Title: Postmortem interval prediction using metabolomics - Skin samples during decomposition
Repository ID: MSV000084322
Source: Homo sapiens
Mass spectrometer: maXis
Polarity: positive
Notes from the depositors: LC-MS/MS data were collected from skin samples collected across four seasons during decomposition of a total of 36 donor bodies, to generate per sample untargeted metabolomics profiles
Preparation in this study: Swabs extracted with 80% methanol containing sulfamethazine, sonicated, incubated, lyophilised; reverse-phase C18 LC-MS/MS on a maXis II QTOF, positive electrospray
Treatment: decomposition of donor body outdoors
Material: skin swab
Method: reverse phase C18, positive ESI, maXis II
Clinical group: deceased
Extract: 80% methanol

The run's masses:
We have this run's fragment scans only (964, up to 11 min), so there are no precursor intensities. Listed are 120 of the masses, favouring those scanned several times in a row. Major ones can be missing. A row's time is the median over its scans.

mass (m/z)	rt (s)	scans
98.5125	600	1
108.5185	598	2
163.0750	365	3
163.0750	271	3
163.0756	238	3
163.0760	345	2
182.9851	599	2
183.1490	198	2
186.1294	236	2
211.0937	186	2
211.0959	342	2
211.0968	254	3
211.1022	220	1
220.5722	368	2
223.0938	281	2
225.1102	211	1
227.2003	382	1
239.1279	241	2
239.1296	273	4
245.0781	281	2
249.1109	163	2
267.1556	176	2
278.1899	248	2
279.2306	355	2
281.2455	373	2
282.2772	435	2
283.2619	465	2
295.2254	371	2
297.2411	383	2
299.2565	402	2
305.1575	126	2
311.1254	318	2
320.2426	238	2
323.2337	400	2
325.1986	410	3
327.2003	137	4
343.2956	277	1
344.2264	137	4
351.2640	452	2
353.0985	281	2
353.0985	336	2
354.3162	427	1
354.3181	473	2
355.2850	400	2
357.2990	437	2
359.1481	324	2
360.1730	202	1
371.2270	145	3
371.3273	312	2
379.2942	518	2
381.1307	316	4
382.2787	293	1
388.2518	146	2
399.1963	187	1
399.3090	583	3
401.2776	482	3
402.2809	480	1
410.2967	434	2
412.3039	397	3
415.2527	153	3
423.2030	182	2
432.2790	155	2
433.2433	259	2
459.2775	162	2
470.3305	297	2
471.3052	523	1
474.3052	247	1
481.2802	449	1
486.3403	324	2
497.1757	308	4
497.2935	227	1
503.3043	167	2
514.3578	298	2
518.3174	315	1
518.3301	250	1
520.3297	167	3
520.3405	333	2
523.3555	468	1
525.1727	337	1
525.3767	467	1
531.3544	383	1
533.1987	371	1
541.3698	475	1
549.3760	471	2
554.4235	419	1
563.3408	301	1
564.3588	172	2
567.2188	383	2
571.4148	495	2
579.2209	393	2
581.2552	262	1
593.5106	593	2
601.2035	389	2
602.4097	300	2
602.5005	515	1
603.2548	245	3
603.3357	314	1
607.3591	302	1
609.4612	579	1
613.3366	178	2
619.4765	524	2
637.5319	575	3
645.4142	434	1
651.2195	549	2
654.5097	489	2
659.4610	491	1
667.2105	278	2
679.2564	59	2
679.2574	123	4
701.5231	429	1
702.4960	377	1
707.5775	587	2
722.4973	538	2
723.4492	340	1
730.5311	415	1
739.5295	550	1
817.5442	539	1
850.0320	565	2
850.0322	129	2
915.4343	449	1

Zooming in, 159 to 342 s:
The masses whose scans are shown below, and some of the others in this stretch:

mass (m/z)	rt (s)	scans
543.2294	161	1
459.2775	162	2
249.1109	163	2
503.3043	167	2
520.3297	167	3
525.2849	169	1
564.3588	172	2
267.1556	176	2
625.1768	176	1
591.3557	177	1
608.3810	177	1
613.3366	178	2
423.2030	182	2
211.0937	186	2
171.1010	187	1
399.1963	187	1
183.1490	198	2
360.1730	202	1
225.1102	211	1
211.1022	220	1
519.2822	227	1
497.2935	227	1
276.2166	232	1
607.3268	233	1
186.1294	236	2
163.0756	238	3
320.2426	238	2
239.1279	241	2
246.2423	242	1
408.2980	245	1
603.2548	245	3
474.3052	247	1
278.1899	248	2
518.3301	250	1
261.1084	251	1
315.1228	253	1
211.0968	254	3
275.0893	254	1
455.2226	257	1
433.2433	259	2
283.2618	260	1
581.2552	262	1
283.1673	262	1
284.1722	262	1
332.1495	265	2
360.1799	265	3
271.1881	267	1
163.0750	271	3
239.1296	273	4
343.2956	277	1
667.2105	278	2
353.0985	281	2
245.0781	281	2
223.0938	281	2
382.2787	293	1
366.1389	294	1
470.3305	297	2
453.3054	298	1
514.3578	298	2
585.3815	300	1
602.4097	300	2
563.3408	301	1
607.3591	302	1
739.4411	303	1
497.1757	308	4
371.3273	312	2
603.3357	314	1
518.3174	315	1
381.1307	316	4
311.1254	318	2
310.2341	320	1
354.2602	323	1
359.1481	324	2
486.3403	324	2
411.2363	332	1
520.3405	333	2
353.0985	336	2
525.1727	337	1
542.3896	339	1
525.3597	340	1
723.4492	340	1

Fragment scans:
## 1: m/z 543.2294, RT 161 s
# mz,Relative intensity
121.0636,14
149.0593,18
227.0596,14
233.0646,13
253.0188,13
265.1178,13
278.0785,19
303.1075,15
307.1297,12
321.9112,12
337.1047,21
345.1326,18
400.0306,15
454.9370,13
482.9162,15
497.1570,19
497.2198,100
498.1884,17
Candidate ion formulas, none certain: C33H32N2NaO4+ 0.18. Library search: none.

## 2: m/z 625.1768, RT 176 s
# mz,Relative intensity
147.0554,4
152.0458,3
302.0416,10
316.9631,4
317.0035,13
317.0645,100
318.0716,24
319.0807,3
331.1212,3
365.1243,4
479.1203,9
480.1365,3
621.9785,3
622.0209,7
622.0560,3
Composition C28H33O16+; not identified further. Class: Flavonoids.
Assigned peaks: 479.1203: C22H23O12+ (C6H10O4 lost); 317.0645: C16H13O7+

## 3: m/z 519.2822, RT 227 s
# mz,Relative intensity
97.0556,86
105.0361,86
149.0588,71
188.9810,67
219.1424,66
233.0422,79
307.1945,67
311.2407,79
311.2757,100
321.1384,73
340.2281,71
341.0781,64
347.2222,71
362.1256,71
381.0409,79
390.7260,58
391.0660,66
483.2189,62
Tentative composition C23H44NaO11+. This ion alone may not settle the call.

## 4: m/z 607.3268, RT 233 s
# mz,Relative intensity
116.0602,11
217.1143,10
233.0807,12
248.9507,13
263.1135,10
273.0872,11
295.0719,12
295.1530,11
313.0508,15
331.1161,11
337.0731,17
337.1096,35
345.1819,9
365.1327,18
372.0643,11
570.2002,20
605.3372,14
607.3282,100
C27H52NaO13+; most likely C27H52O13 as [M+Na]+. No structure assigned. This ion alone may not settle the call.
Assigned peaks: 607.3282: C27H52NaO13+ (precursor); 365.1327: C11H25O13+; 337.0731: C10H18NaO11+; 263.1135: C11H19O7+

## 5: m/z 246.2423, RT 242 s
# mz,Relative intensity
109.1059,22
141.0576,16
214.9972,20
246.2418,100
Tentative composition C14H32NO2+. A better scan would help confirm this.

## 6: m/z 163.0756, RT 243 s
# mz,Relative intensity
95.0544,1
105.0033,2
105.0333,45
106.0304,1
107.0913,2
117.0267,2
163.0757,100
C10H11O2+; most likely C10H10O2 as [M+H]+. No structure assigned. A better scan would help confirm this.
Assigned peaks: 163.0757: C10H11O2+ (precursor); 105.0333: C7H5O+ (C3H6O lost)
Ranked candidates for C10H10O2 [M+H]+: Allyl benzoate, C=CCOC(=O)c1ccccc1 0.31; 1-(7-methoxycyclohepta-1,3,4,6-tetraen-1-yl)ethanone, COC1=CC=C=CC=C1C(C)=O 0.12; Benzoylacetone, CC(=O)CC(=O)c1ccccc1 0.08; other 0.49

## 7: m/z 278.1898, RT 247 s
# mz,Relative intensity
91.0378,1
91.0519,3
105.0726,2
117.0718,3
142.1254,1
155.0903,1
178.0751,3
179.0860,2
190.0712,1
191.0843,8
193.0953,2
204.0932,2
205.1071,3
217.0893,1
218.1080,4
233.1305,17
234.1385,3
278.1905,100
Composition C20H24N+; not identified further. A better scan would help confirm this.
Assigned peaks: 278.1905: C20H24N+ (precursor); 233.1305: C18H17+ (C2H7N lost); 191.0843: C15H11+ (C5H13N lost); 179.0860: C14H11+ (C6H13N lost)

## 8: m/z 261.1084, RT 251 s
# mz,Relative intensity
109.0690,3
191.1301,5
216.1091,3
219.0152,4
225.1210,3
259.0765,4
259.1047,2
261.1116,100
Tentative composition C13H18NaO4+. A better scan would help confirm this.

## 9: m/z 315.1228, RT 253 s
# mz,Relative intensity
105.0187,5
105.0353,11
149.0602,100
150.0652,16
Likely Diethylene glycol dibenzoate, O=C(OCCOCCOC(=O)c1ccccc1)c1ccccc1 (C18H18O5, [M+H]+).
Assigned peaks: 149.0602: C9H9O2+ (*CCOC(=O)c1ccccc1); 105.0353: C7H5O+ benzoyl; 105.0187: C3H5O4+
Ranked candidates for C18H18O5 [M+H]+: Diethylene glycol dibenzoate, O=C(OCCOCCOC(=O)c1ccccc1)c1ccccc1 0.84; other 0.16

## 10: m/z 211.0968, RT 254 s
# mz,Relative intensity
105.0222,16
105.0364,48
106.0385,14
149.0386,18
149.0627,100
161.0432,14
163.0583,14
Composition C11H15O4+; not identified further. A better scan would help confirm this. Much of the strong signal is not assigned to this ion.

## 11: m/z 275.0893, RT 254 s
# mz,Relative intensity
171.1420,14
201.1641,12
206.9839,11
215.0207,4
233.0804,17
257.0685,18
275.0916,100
Composition C13H16NaO5+; not identified further. This ion alone may not settle the call.

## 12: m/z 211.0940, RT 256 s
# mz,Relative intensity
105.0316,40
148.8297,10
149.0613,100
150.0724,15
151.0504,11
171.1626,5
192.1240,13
Likely 2-(2-Hydroxyethoxy)ethyl benzoate, O=C(OCCOCCO)c1ccccc1 (C11H14O4, [M+H]+). Class: Benzene and substituted derivatives. A better scan would help confirm this.
Assigned peaks: 149.0613: C9H9O2+ (*CCOC(=O)c1ccccc1)
Ranked candidates for C11H14O4 [M+H]+: 2-(2-Hydroxyethoxy)ethyl benzoate, O=C(OCCOCCO)c1ccccc1 0.72; other 0.28

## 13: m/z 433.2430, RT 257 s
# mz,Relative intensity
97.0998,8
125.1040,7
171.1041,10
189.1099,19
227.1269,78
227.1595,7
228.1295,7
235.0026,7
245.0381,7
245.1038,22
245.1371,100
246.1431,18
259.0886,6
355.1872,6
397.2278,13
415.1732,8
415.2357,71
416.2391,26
Tentative composition C21H37O9+.
Assigned peaks: 415.2357: C21H35O8+ (H2O lost); 245.1371: C12H21O5+ (C9H16O4 lost); 245.1038: C11H17O6+ (C10H20O3 lost); 227.1269: C12H19O4+; 97.0998: C7H13+

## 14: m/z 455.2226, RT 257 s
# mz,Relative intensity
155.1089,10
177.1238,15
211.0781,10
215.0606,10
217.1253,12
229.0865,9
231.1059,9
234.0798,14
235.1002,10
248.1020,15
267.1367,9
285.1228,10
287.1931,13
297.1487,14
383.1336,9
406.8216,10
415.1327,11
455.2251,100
Tentative composition C21H36NaO9+. This ion alone may not settle the call.

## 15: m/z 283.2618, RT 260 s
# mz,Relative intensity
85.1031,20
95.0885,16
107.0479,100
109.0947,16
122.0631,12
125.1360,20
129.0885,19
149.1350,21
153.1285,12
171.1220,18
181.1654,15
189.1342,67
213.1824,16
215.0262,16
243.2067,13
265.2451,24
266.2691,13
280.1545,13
Tentative composition C18H35O2+. Much of the strong signal is not assigned to this ion.

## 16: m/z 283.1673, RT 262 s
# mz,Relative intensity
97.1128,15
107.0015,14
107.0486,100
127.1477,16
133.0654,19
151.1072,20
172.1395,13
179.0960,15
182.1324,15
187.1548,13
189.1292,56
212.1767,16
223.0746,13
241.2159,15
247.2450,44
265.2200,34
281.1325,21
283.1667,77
Composition C19H23O2+; not identified further. A better scan would help confirm this.

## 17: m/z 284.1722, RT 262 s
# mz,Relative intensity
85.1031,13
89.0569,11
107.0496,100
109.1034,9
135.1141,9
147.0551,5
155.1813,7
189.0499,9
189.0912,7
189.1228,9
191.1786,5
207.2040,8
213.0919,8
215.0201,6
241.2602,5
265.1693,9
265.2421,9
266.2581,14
Tentative composition C19H23O2+. The selected precursor is its M+1 isotope peak.

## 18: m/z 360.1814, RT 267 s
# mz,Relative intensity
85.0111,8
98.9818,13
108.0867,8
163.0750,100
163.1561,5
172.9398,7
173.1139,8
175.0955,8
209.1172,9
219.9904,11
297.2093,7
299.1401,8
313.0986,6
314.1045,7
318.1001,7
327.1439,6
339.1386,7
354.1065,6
Likely Di(propylene glycol) dibenzoate, CC(COCC(C)OC(=O)c1ccccc1)OC(=O)c1ccccc1 or a close isomer (C20H22O5, [M+NH4]+). Class: Benzene and substituted derivatives. A better scan would help confirm this.
Assigned peaks: 209.1172: C12H17O3+ (C8H9NO2 lost); 175.0955: C8H15O4+ (C12H11NO lost); 163.0750: C10H11O2+ (C10H15NO3 lost)
Ranked candidates for C20H22O5 [M+NH4]+: Di(propylene glycol) dibenzoate, CC(COCC(C)OC(=O)c1ccccc1)OC(=O)c1ccccc1 0.46; 2-(2-benzoyloxypropoxy)propyl benzoate, CC(COC(=O)c1ccccc1)OCC(C)OC(=O)c1ccccc1 0.19; 2-(1-benzoyloxypropan-2-yloxy)propyl benzoate, CC(COC(=O)c1ccccc1)OC(C)COC(=O)c1ccccc1 0.09; 3-(3-benzoyloxypropoxy)propyl benzoate, O=C(OCCCOCCCOC(=O)c1ccccc1)c1ccccc1 0.08; other 0.18

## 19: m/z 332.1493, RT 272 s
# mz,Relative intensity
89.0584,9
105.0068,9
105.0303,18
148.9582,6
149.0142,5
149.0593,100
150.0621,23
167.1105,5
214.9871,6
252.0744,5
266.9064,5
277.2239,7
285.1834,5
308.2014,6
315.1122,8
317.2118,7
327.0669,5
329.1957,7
Tentative composition C18H22NO5+. A better scan would help confirm this.
Assigned peaks: 149.0593: C9H9O2+ (C9H13NO3 lost)

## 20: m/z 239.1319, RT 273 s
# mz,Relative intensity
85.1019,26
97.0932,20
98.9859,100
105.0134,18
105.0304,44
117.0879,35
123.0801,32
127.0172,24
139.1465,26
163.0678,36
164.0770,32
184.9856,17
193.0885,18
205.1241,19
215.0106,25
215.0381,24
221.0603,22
Fragments with one fitting formula: 85.1019 C6H13+. Formula: undetermined. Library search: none.

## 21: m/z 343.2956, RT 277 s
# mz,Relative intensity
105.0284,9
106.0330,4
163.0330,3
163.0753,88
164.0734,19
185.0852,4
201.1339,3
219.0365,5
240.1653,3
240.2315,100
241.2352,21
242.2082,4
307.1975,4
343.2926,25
Composition C19H39N2O3+; not identified further. Class: Carboxylic acids and derivatives.
Assigned peaks: 343.2926: C19H39N2O3+ (precursor); 240.2315: C15H30NO+ (C4H9NO2 lost); 163.0753: C10H11O2+; 105.0284: C2H5N2O3+

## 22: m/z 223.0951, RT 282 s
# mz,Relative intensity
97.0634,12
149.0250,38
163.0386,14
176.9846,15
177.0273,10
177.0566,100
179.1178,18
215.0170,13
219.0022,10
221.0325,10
C12H15O4+; most likely C12H14O4 as [M+H]+. No structure assigned.
Assigned peaks: 177.0566: C10H9O3+ (C2H6O lost); 163.0386: C9H7O3+ (C3H8O lost); 149.0250: C8H5O3+ (C4H10O lost); 97.0634: C6H9O+ (C6H6O3 lost)

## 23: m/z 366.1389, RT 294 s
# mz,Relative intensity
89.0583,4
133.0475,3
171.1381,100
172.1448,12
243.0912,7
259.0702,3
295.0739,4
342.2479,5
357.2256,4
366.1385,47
Formula: undetermined. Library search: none.

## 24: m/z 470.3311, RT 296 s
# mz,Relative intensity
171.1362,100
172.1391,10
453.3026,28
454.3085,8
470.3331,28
C22H48NO9+; most likely C22H44O9 as [M+NH4]+. No structure assigned. Class: Fatty Acyls.
Assigned peaks: 470.3331: C22H48NO9+ (precursor); 453.3026: C22H45O9+ (NH3 lost); 171.1362: C10H19O2+
Ranked candidates for C22H44O9 [M+NH4]+: CCCCCCCC(=O)OCCOCCOCCOCCOCCOCCOCCO 0.49; CCCCC(CC)C(=O)OCCOCCOCCOCCOCCOCCOCCO 0.25; other 0.26

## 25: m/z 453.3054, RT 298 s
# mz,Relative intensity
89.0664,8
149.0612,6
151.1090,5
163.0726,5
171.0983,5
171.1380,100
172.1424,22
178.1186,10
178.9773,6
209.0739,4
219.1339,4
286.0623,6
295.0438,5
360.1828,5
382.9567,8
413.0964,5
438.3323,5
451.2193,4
Elutes with scan 24, and the two masses fit one molecule, C22H44O9, as [M+NH4]+ there and [M+H]+ here. The ion is then C22H45O9+.
Assigned peaks: 171.1380: C10H19O2+; 149.0612: C9H9O2+

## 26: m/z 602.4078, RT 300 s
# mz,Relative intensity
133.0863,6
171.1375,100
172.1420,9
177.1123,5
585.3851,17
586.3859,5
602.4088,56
C28H60NO12+; most likely C28H56O12 as [M+NH4]+. No structure assigned.
Assigned peaks: 602.4088: C28H60NO12+ (precursor); 585.3851: C28H57O12+ (NH3 lost); 177.1123: C8H17O4+; 171.1375: C10H19O2+; 133.0863: C6H13O3+

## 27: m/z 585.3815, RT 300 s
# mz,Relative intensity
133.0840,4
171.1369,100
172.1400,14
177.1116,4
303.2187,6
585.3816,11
Appears at about the same time as scan 26, and the two masses fit one molecule, C28H56O12, as [M+NH4]+ there and [M+H]+ here. Tentatively CCCCCCCC(=O)OCCOCCOCCOCCOCCOCCOCCOCCOCCOCCO (C28H56O12, [M+H]+).
Assigned peaks: 585.3816: C28H57O12+ (precursor); 303.2187: C16H31O5+; 177.1116: C8H17O4+; 171.1369: C10H19O2+
Ranked candidates for C28H56O12 [M+H]+: CCCCCCCC(=O)OCCOCCOCCOCCOCCOCCOCCOCCOCCOCCO 0.55; CCCCC(CC)C(=O)OCCOCCOCCOCCOCCOCCOCCOCCOCCOCCO 0.11; other 0.34

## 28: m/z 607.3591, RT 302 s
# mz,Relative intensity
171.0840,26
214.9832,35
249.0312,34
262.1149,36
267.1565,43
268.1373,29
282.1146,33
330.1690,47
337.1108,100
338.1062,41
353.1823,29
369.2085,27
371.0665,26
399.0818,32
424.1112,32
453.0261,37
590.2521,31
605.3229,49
Comes out with scan 27, and together they fit one molecule, C28H56O12, as [M+H]+ there and [M+Na]+ here. That would make the ion C28H56NaO12+.

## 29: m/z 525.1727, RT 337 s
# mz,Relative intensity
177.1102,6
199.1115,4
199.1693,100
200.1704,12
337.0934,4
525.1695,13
C26H30NaO10+; most likely C26H30O10 as [M+Na]+. No structure assigned. This ion alone may not settle the call.
Assigned peaks: 525.1695: C26H30NaO10+ (precursor); 199.1693: C12H23O2+

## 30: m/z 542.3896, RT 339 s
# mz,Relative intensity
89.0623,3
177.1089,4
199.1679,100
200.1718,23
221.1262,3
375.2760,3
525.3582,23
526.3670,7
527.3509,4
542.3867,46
C26H56NO10+; most likely C26H52O10 as [M+NH4]+. No structure assigned. Class: Fatty Acyls.
Assigned peaks: 542.3867: C26H56NO10+ (precursor); 525.3582: C26H53O10+ (NH3 lost); 199.1679: C12H23O2+
Ranked candidates for C26H52O10 [M+NH4]+: CCCCCCCCCC(=O)OCCOCCOCCOCCOCCOCCOCCOCCO 0.46; other 0.54

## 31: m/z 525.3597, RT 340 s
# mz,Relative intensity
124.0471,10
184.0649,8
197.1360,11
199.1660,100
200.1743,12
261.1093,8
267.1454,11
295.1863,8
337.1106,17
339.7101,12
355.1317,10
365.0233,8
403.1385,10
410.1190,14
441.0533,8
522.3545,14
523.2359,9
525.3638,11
Elutes with scan 30, and together they fit one molecule, C26H52O10, as [M+NH4]+ there and [M+H]+ here. The ion is then C26H53O10+.

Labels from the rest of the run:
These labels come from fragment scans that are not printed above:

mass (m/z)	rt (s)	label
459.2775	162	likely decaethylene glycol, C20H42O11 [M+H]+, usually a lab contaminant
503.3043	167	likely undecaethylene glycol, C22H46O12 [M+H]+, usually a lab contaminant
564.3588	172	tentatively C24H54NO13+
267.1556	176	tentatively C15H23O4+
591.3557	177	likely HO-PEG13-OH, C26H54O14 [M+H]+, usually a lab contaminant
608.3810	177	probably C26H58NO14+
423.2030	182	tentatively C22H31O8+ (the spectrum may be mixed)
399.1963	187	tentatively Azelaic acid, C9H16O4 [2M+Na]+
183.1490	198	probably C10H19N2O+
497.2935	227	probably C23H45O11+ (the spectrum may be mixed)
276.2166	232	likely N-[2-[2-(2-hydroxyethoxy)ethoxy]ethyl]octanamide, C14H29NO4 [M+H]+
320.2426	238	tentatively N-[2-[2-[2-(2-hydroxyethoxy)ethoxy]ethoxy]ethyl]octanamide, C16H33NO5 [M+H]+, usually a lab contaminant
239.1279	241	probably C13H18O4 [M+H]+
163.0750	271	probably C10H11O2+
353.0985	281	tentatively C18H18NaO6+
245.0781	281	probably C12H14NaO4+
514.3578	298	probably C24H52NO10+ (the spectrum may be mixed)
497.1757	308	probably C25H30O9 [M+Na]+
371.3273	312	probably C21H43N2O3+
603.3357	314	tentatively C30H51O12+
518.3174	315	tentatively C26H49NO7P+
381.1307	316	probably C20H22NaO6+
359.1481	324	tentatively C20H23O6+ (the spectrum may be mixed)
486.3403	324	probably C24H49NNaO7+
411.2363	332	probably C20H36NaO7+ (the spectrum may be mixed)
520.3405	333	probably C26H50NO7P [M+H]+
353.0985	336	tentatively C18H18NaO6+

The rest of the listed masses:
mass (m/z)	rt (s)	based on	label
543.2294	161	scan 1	no label
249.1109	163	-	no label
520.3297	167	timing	probably [M+NH4]+ of the molecule that gives 503.3043 (likely undecaethylene glycol), usually a lab contaminant
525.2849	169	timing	probably [M+Na]+ of the molecule that gives 503.3043 (likely undecaethylene glycol), usually a lab contaminant
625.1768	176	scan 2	C28H33O16+
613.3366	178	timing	probably [M+Na]+ of the molecule that gives 591.3557 (likely HO-PEG13-OH), usually a lab contaminant
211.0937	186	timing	probably [M+Na]+ of the molecule that gives 399.1963 (tentatively Azelaic acid)
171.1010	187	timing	probably [M+H-H2O]+ of the molecule that gives 399.1963 (tentatively Azelaic acid)
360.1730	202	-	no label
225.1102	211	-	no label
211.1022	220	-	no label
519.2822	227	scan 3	tentatively C23H44NaO11+
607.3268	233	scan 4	probably C27H52O13 [M+Na]+
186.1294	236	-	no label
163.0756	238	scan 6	probably C10H10O2 [M+H]+
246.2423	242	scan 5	tentatively C14H32NO2+
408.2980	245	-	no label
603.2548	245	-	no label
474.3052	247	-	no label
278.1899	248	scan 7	probably C20H24N+
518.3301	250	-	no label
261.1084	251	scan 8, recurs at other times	tentatively C13H18NaO4+ (perhaps background, or a peak's tail)
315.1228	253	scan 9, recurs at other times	likely Diethylene glycol dibenzoate, C18H18O5 [M+H]+, usually a lab contaminant (perhaps background, or a peak's tail)
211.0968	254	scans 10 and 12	likely 2-(2-Hydroxyethoxy)ethyl benzoate, C11H14O4 [M+H]+, usually a lab contaminant
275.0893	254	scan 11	probably C13H16NaO5+
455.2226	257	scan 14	tentatively C21H36NaO9+
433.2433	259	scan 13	tentatively C21H37O9+
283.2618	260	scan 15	tentatively C18H35O2+ (the spectrum may be mixed)
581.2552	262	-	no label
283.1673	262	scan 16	probably C19H23O2+
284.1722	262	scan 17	perhaps an isotope peak of C19H23O2+
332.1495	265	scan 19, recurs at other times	tentatively C18H22NO5+ (perhaps background, or a peak's tail)
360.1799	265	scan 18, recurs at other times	likely Di(propylene glycol) dibenzoate or an isomer, C20H22O5 [M+NH4]+, usually a lab contaminant (perhaps background, or a peak's tail)
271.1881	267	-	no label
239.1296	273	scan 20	no label
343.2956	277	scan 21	C19H39N2O3+
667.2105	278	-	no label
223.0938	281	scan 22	probably C12H14O4 [M+H]+
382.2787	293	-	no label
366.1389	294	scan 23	no label
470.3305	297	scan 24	probably C22H44O9 [M+NH4]+
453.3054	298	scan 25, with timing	probably [M+H]+ of the molecule that gives 470.3305 (C22H44O9)
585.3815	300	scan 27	tentatively CCCCCCCC(=O)OCCOCCOCCOCCOCCOCCOCCOCCOCCOCCO, C28H56O12 [M+H]+, usually a lab contaminant
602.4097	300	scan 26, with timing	probably [M+NH4]+ of the molecule that gives 585.3815 (tentatively CCCCCCCC(=O)OCCOCCOCCOCCOCCOCCOCCOCCOCCOCCO), usually a lab contaminant
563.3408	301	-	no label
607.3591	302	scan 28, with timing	probably [M+Na]+ of the molecule that gives 585.3815 (tentatively CCCCCCCC(=O)OCCOCCOCCOCCOCCOCCOCCOCCOCCOCCO), usually a lab contaminant
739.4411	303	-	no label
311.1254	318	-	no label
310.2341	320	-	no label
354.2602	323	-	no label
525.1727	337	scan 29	probably C26H30O10 [M+Na]+
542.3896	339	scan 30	probably C26H52O10 [M+NH4]+
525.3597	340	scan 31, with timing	probably [M+H]+ of the molecule that gives 542.3896 (C26H52O10)
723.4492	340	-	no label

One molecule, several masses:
- At 167 s, 3 masses probably come from one molecule, likely undecaethylene glycol (C22H46O12), usually a lab contaminant: 503.3043 [M+H]+, 525.2849 [M+Na]+ and 520.3297 [M+NH4]+.
- At 177 s, 2 masses probably come from one molecule, likely HO-PEG13-OH (C26H54O14), usually a lab contaminant: 591.3557 [M+H]+ and 613.3366 [M+Na]+.
- At 187 s, 3 masses probably come from one molecule, tentatively Azelaic acid (C9H16O4): 399.1963 [2M+Na]+, 211.0937 [M+Na]+ and 171.1010 [M+H-H2O]+.
- At 297 s, 2 masses probably come from one molecule, C22H44O9: 470.3305 [M+NH4]+ and 453.3054 [M+H]+.
- At 300 s, 3 masses probably come from one molecule, tentatively CCCCCCCC(=O)OCCOCCOCCOCCOCCOCCOCCOCCOCCOCCO (C28H56O12), usually a lab contaminant: 585.3815 [M+H]+, 607.3591 [M+Na]+ and 602.4097 [M+NH4]+.
- At 339 s, 2 masses probably come from one molecule, C26H52O10: 542.3896 [M+NH4]+ and 525.3597 [M+H]+.